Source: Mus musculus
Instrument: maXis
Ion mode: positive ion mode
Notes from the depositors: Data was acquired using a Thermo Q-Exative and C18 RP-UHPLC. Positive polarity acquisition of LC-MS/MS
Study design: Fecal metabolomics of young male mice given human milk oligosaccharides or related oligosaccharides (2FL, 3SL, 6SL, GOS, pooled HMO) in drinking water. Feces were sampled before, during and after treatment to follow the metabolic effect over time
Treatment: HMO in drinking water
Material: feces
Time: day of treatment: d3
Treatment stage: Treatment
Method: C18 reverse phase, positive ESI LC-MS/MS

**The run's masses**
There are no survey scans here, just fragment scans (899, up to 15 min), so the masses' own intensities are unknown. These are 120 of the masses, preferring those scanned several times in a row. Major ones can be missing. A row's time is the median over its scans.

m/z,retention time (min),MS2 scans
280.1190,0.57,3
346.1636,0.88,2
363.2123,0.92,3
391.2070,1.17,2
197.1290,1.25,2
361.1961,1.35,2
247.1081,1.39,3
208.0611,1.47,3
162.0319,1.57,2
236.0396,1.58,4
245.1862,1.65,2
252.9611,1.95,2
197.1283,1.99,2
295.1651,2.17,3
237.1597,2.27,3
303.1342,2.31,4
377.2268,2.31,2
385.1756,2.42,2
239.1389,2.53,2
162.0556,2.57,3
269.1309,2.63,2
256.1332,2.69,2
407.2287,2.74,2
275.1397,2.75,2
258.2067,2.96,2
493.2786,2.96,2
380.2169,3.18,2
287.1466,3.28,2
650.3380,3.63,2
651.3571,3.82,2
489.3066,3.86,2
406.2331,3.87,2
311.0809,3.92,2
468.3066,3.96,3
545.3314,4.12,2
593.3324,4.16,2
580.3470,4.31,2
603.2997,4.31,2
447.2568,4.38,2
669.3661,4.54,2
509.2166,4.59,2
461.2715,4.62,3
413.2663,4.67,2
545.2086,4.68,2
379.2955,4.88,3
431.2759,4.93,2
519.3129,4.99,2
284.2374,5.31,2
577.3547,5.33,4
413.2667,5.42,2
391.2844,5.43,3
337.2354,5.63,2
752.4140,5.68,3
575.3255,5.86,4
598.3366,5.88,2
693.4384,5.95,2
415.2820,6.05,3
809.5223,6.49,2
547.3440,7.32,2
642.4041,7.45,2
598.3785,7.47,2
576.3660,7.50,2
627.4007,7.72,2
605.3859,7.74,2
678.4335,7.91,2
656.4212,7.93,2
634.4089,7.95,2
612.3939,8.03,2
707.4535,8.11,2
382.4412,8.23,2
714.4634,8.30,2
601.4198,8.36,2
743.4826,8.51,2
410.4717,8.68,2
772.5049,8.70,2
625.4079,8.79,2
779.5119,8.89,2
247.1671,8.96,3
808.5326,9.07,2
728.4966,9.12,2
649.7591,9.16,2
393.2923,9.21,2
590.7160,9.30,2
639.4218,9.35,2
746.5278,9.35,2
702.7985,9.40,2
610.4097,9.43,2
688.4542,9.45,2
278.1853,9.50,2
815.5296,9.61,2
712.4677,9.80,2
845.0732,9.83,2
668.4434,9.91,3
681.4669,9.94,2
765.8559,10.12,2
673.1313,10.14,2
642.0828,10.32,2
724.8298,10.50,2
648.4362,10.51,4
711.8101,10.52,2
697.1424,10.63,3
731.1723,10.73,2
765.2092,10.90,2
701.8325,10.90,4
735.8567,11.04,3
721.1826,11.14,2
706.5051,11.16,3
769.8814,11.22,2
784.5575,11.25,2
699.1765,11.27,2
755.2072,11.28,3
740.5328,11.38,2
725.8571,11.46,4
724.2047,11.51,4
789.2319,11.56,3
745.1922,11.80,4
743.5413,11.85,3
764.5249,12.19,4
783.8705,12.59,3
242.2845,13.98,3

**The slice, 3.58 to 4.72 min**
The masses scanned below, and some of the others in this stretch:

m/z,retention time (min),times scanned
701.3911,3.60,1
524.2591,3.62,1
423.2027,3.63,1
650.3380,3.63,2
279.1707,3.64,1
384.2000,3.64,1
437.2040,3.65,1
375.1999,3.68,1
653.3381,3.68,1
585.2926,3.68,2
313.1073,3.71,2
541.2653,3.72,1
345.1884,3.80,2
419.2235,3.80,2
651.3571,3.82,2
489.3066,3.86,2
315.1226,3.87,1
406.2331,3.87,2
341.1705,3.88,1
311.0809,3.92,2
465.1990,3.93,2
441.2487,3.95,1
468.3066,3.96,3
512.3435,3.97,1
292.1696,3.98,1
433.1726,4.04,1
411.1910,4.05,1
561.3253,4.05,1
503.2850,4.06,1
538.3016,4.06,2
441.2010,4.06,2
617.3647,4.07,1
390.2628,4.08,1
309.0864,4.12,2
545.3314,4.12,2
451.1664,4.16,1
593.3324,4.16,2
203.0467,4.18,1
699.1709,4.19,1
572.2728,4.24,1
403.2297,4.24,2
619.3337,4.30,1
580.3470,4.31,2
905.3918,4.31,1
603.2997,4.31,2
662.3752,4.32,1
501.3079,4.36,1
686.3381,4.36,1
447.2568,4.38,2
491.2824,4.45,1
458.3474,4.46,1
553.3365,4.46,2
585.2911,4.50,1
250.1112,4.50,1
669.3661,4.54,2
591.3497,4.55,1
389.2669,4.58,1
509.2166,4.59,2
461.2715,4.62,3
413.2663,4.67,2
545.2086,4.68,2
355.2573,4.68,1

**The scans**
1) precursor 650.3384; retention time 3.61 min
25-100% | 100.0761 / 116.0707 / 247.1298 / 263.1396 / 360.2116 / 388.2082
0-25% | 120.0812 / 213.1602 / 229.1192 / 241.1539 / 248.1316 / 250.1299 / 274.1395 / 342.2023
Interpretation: Likely formula C31H47N5O10 ([M+H]+, ion C31H48N5O10+). Class: Carboxylic acids and derivatives.
Peak assignments: 100.0761: C5H10NO+ | 116.0707: C5H10NO2+ | 120.0812: C8H10N+ | 213.1602: C11H21N2O2+ | 229.1192: C10H17N2O4+ | 247.1298: C10H19N2O5+ | 263.1396: C14H19N2O3+ | 274.1395: C11H20N3O5+ | 342.2023: C16H28N3O5+ | 388.2082: C17H30N3O7+

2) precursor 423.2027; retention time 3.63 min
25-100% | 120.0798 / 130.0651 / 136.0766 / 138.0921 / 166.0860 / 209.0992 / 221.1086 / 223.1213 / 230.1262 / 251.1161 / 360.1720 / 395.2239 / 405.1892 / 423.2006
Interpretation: Low-mass fragments fit 130.0651 C9H8N+. No formula scored well. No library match.

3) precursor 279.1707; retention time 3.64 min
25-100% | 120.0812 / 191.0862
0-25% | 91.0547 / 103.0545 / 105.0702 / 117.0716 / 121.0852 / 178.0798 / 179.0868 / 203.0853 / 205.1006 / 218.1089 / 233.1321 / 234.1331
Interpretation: [M+H]+ of C15H22N2O3; a weak lead is Phenylalanylisoleucine, CCC(C)C(NC(=O)C(N)Cc1ccccc1)C(=O)O or something close to it. Class: Carboxylic acids and derivatives.
Peak assignments: 91.0547: C7H7+ | 103.0545: C8H7+ | 105.0702: C8H9+ | 120.0812: C8H10N+ | 179.0868: C14H11+

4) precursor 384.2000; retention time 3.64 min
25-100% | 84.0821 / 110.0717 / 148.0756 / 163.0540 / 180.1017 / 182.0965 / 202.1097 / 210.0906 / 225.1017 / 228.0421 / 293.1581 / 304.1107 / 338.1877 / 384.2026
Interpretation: Low-mass fragments fit 84.0821 C5H10N+. No formula scored well. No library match.

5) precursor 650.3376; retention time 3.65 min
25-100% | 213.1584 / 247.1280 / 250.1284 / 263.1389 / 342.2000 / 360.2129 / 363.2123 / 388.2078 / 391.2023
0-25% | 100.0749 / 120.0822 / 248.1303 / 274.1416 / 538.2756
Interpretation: Likely formula C31H47N5O10 ([M+H]+, ion C31H48N5O10+).
Peak assignments: 120.0822: C8H10N+ | 250.1284: C10H20NO6+ | 263.1389: C14H19N2O3+ | 274.1416: C11H20N3O5+ | 360.2129: C16H30N3O6+ | 391.2023: C12H31N4O10+ | 538.2756: C26H40N3O9+

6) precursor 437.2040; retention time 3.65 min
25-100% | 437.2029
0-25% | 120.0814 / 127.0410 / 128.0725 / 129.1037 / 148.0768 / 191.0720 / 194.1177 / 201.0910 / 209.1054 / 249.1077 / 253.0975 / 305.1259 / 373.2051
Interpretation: Likely formula C23H30N2O5 ([M+Na]+, ion C23H30N2NaO5+). Another ion of the same compound would help confirm this.
Peak assignments: 120.0814: C8H10N+ | 127.0410: C9H5N+• | 129.1037: C6H13N2O+ | 148.0768: C9H10NO+ | 191.0720: C11H11O3+ | 194.1177: C11H16NO2+ | 201.0910: C13H13O2+ | 209.1054: C12H14N2Na+ | 253.0975: C15H13N2O2+ | 305.1259: C17H18N2NaO2+ | 437.2029: C23H30N2NaO5+ (precursor)

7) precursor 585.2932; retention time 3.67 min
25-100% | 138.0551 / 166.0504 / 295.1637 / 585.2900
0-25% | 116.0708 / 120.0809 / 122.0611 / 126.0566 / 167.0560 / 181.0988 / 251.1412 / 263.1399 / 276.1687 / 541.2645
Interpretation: Low-mass fragments fit 122.0611 C7H8NO+, 120.0809 C8H10N+, 116.0708 C5H10NO2+. No formula scored well. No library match.

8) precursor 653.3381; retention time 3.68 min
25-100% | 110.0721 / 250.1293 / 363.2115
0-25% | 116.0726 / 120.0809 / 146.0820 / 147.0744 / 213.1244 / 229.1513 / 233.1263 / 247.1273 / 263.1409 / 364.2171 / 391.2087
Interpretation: Low-mass fragments fit 146.0820 C6H12NO3+, 120.0809 C8H10N+. No formula scored well. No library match.

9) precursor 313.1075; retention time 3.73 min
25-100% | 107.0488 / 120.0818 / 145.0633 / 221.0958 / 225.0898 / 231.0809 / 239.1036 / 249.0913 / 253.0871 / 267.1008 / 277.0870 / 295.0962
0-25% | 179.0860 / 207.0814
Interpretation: Neutral losses: H2O to 295.0962, 2 H2O to 277.0870, C2H4O2 to 253.0871, CH2O2 + H2O to 249.0913. Low-mass fragments fit 120.0818 C8H10N+. No formula scored well. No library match.

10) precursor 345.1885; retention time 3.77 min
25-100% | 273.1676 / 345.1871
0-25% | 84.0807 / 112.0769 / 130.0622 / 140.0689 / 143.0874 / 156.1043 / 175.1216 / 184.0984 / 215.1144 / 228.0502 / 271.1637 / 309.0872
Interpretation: Likely formula C15H30O7 ([M+Na]+, ion C15H30NaO7+). A better scan would help confirm this.
Candidates for C15H30O7 [M+Na]+, with the chance of each: CC(O)COC(C)COC(C)COC(C)COCCC(=O)O 0.20 | CC(O)COC(C)COC(C)COC(C)COC(C)C(=O)O (in silico) 0.11 | CCCCOCCOCCOCCOCCOCCC(=O)O 0.06 | not listed 0.63
Peak assignments: 273.1676: C12H26NaO5+ (C3H4O2 lost) | 345.1871: C15H30NaO7+ (precursor)

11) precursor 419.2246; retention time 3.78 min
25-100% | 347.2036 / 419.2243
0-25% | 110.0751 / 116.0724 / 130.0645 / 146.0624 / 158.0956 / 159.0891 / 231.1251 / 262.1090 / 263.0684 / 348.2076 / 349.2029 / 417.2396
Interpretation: Likely formula C18H36O9 ([M+Na]+, ion C18H36NaO9+). Class: Carboxylic acids and derivatives. A better scan would help confirm this.
Candidates for C18H36O9 [M+Na]+, with the chance of each: CCCOCCOCCOCCOCCOCCOCCOCCC(=O)O 0.05 | O=C(O)CCOCCCOCCCOCCCOCCCOCC(O)CO (in silico) 0.03 | CC(C)OCCOCCOCCOCCOCCOCCOCCC(=O)O 0.03 | not listed 0.89
Peak assignments: 231.1251: C11H19O5+ | 347.2036: C15H32NaO7+ (C3H4O2 lost) | 419.2243: C18H36NaO9+ (precursor)

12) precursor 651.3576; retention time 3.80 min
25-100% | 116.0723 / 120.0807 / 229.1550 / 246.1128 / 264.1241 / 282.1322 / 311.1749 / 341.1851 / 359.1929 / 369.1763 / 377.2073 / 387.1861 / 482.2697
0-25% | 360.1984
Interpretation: Likely formula C32H50N4O10 ([M+H]+, ion C32H51N4O10+).
Peak assignments: 120.0807: C8H10N+ | 229.1550: C11H21N2O3+ | 246.1128: C14H16NO3+ | 264.1241: C14H18NO4+ | 311.1749: C19H23N2O2+ | 360.1984: C12H30N3O9+ | 377.2073: C20H29N2O5+ | 482.2697: C20H40N3O10+

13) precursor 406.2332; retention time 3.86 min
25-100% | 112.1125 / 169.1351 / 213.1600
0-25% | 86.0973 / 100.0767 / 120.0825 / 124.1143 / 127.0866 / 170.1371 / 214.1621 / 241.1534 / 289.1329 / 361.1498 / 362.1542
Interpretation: Tentative composition C21H32N3O5+. A better scan would help confirm this.
Peak assignments: 86.0973: C5H12N+ | 100.0767: C5H10NO+ | 112.1125: C7H14N+ | 127.0866: C6H11N2O+ | 169.1351: C9H17N2O+ | 213.1600: C11H21N2O2+ | 289.1329: C19H17N2O+

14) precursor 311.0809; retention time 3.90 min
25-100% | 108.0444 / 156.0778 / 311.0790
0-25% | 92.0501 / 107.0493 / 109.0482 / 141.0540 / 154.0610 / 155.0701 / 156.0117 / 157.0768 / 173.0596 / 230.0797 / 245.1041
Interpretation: Likely Sulfadimethoxine, COc1cc(NS(=O)(=O)c2ccc(N)cc2)nc(OC)n1 (C12H14N4O4S, [M+H]+). Class: Benzene and substituted derivatives.
Candidates for C12H14N4O4S [M+H]+, with the chance of each: Sulfadimethoxine, COc1cc(NS(=O)(=O)c2ccc(N)cc2)nc(OC)n1 0.75 | sulphamoprine, COc1cc(OC)nc(NS(=O)(=O)c2ccc(N)cc2)n1 0.09 | Sulfadoxine, COc1ncnc(NS(=O)(=O)c2ccc(N)cc2)c1OC 0.05 | not listed 0.11
Peak assignments: 92.0501: C6H6N+ from *c1ccc(N)cc1 | 107.0493: C7H7O+ | 108.0444: C6H6NO+ | 154.0610: C6H8N3O2+ from *Nc1cc(OC)nc(OC)n1 | 155.0701: C8H11O3+ | 156.0117: C6H6NO2S+ from *S(=O)(=O)c1ccc(N)cc1 | 156.0778: C6H10N3O2+ from *Nc1cc(OC)nc(OC)n1 | 157.0768: C10H9N2+ | 230.0797: C11H10N4O2+• | 245.1041: C12H13N4O2+ (H2O2S lost) | 311.0790: C12H15N4O4S+ (precursor)

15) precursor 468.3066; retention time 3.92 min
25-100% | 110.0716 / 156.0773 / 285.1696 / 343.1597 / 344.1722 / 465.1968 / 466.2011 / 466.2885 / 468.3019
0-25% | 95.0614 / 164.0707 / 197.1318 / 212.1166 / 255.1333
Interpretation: Tentative composition C24H42N3O6+.
Peak assignments: 95.0614: C5H7N2+ | 110.0716: C5H8N3+ | 156.0773: C6H10N3O2+ | 164.0707: C9H10NO2+ | 197.1318: C15H17+ | 212.1166: C10H16N2O3+• | 255.1333: C12H19N2O4+ | 285.1696: C15H25O5+

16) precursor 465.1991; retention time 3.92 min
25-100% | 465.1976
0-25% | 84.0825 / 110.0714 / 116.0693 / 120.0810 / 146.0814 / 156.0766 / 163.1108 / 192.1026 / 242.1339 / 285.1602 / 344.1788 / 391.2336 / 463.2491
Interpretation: Tentative composition C24H30N2NaO6+. Another ion of the same compound would help confirm this.

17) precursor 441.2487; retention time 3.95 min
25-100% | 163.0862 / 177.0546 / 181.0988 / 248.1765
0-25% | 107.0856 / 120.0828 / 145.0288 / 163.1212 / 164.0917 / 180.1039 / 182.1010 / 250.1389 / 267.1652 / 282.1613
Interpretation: Low-mass fragments fit 107.0856 C8H11+. No formula scored well. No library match.

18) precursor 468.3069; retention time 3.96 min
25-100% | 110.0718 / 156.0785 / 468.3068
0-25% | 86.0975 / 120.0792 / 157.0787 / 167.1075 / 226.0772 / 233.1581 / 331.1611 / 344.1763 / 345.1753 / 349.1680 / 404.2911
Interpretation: Tentative composition C24H42N3O6+. Class: Carboxylic acids and derivatives.
Peak assignments: 86.0975: C5H12N+ | 110.0718: C5H8N3+ | 167.1075: C10H15O2+ | 226.0772: C18H10+• | 404.2911: C23H38N3O3+ (CH2O2 + H2O lost) | 468.3068: C24H42N3O6+ (precursor)

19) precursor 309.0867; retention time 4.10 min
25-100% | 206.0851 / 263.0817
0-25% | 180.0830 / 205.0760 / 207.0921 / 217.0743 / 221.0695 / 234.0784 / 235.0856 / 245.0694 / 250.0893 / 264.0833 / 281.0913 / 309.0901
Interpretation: Likely Flazin, O=C(O)c1cc2c([nH]c3ccccc32)c(-c2ccc(CO)o2)n1 (C17H12N2O4, [M+H]+). Class: Harmala alkaloids.
Candidates for C17H12N2O4 [M+H]+, with the chance of each: Flazin, O=C(O)c1cc2c([nH]c3ccccc32)c(-c2ccc(CO)o2)n1 0.79 | not listed 0.21
Peak assignments: 205.0760: C14H9N2+ | 206.0851: C14H10N2+• | 207.0921: C14H11N2+ | 235.0856: C15H11N2O+ (C2H2O3 lost) | 263.0817: C16H11N2O2+ (CH2O2 lost) | 281.0913: C16H13N2O3+ (CO lost) | 309.0901: C17H13N2O4+ (precursor)

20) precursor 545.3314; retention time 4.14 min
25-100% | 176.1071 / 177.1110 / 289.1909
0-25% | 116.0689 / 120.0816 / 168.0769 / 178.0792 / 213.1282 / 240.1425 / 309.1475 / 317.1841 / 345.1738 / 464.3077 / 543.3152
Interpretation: Likely formula C29H44N4O6 ([M+H]+, ion C29H45N4O6+). A better scan would help confirm this.
Peak assignments: 120.0816: C8H10N+ | 168.0769: C7H10N3O2+ | 176.1071: C11H14NO+ | 213.1282: C15H17O+ | 289.1909: C17H25N2O2+ | 317.1841: C13H25N4O5+

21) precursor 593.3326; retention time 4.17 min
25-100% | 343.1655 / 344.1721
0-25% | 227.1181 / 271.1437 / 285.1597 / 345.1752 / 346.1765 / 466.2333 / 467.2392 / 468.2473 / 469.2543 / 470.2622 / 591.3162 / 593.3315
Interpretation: Likely formula C33H44N4O6 ([M+H]+, ion C33H45N4O6+).
Candidates for C33H44N4O6 [M+H]+, with the chance of each: CCC1=C(C)C(=O)NC1CC1=NC(=Cc2[nH]c(CC3NC(=O)C(CC)C3C)c(C)c2CCC(=O)O)C(CCC(=O)O)=C1C (in silico) 0.12 | CCC=C(C)C(Cc1[nH]c(C=C2N=C(CC3NC(=O)C(C)=C3CC)C(C)=C2CCC(=O)O)c(CCC(=O)O)c1C)NC=O 0.04 | not listed 0.84
Peak assignments: 343.1655: C19H23N2O4+ | 466.2333: C26H32N3O5+ | 468.2473: C26H34N3O5+ | 593.3315: C33H45N4O6+ (precursor)

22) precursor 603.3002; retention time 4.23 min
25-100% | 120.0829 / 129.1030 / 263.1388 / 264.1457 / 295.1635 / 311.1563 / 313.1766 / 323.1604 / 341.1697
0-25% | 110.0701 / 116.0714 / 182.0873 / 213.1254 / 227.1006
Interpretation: Low-mass fragments fit 116.0714 C5H10NO2+. No formula scored well. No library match.

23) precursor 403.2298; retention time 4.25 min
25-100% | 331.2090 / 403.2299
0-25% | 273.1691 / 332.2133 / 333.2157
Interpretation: Likely formula C18H36O8 ([M+Na]+, ion C18H36NaO8+).
Peak assignments: 331.2090: C15H32NaO6+ (C3H4O2 lost) | 403.2299: C18H36NaO8+ (precursor)

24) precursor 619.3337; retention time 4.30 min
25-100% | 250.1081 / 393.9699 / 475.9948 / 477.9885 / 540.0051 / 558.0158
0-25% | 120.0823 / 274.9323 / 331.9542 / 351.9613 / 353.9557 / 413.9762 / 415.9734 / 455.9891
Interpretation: Low-mass fragments fit 120.0823 C8H10N+. No formula scored well. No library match.

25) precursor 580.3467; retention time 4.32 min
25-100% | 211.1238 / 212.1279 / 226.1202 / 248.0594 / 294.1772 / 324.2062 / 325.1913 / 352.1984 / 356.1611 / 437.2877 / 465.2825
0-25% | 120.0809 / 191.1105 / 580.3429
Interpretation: Low-mass fragments fit 120.0809 C8H10N+. No formula scored well. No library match.

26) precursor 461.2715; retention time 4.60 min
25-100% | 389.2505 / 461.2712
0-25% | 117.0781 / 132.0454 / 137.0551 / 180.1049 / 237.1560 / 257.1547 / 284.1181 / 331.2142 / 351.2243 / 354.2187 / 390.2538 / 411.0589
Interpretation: Likely formula C21H42O9 ([M+Na]+, ion C21H42NaO9+). A better scan would help confirm this.
Candidates for C21H42O9 [M+Na]+, with the chance of each: CC(O)COC(C)COC(C)COC(C)COC(C)COC(C)COCCC(=O)O 0.17 | CC(O)COC(C)COC(C)COC(C)COC(C)COC(C)COC(C)C(=O)O (in silico) 0.08 | not listed 0.75
Peak assignments: 331.2142: C17H31O6+ | 389.2505: C18H38NaO7+ (C3H4O2 lost) | 461.2712: C21H42NaO9+ (precursor)

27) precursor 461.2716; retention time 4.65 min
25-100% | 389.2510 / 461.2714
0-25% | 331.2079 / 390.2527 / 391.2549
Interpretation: Likely formula C21H42O9 ([M+Na]+, ion C21H42NaO9+).
Candidates for C21H42O9 [M+Na]+, with the chance of each: CC(O)COC(C)COC(C)COC(C)COC(C)COC(C)COCCC(=O)O 0.24 | CC(O)COC(C)COC(C)COC(C)COC(C)COC(C)COC(C)C(=O)O (in silico) 0.11 | not listed 0.65
Peak assignments: 389.2510: C18H38NaO7+ (C3H4O2 lost) | 461.2714: C21H42NaO9+ (precursor)

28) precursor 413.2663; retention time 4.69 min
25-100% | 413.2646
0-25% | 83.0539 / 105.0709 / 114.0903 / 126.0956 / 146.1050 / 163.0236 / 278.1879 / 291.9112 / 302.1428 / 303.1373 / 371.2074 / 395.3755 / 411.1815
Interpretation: Tentative composition C24H38NaO4+. A better scan would help confirm this.

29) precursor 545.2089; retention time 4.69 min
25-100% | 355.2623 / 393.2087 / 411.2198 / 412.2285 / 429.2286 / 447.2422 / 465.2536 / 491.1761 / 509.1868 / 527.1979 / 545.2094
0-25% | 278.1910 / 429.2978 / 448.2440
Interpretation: Neutral losses: H2O to 527.1979, 2 H2O to 509.1868, 3 H2O to 491.1761, SO3 to 465.2536. No formula scored well. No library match.

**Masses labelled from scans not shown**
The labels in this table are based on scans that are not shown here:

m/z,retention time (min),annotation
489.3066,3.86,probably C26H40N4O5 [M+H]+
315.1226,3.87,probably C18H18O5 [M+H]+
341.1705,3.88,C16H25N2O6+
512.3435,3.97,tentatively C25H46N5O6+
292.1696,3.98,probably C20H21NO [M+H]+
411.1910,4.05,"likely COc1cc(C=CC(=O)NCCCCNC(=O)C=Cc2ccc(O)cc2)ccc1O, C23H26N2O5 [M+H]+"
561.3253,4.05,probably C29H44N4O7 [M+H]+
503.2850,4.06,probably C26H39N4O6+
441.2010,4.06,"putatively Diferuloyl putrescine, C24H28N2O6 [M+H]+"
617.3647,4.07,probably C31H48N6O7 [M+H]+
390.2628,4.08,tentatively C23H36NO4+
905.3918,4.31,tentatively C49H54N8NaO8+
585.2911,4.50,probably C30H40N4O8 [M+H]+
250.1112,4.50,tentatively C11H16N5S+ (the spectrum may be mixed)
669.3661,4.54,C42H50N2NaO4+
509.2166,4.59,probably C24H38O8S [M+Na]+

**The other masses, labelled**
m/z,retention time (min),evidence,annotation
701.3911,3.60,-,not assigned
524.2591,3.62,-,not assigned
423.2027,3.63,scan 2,not assigned
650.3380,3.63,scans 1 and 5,probably C31H47N5O10 [M+H]+
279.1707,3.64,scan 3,"tentatively Phenylalanylisoleucine or an isomer, C15H22N2O3 [M+H]+"
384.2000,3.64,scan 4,not assigned
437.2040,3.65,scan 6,probably C23H30N2O5 [M+Na]+
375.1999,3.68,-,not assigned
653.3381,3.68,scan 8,not assigned
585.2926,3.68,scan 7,not assigned
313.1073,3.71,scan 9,not assigned
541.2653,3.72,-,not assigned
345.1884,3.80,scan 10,probably C15H30O7 [M+Na]+
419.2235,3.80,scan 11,probably C18H36O9 [M+Na]+
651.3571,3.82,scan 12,probably C32H50N4O10 [M+H]+
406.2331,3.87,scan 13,tentatively C21H32N3O5+
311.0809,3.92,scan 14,"likely Sulfadimethoxine, C12H14N4O4S [M+H]+, often an added standard"
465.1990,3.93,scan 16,tentatively C24H30N2NaO6+
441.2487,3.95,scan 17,not assigned
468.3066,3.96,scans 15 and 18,tentatively C24H42N3O6+
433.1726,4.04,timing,probably [M+Na]+ of the molecule that gives 411.1910 (C23H26N2O5)
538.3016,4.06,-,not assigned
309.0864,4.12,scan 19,"likely Flazin, C17H12N2O4 [M+H]+"
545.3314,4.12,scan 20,probably C29H44N4O6 [M+H]+
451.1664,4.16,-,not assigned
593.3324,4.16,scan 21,probably C33H44N4O6 [M+H]+
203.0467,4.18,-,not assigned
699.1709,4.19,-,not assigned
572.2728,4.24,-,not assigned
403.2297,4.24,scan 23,probably C18H36O8 [M+Na]+
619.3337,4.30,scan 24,not assigned
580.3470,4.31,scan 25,not assigned
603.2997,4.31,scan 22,not assigned
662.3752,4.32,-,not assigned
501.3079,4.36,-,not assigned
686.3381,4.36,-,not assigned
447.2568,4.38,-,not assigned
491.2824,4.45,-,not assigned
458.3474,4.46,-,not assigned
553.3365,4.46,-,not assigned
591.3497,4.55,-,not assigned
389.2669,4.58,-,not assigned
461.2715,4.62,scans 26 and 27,probably C21H42O9 [M+Na]+
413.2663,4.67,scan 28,tentatively C24H38NaO4+
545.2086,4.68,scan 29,not assigned
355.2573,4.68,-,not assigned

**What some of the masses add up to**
- At 4.05 min, 2 masses probably come from one molecule, likely COc1cc(C=CC(=O)NCCCCNC(=O)C=Cc2ccc(O)cc2)ccc1O (C23H26N2O5): 411.1910 [M+H]+ and 433.1726 [M+Na]+.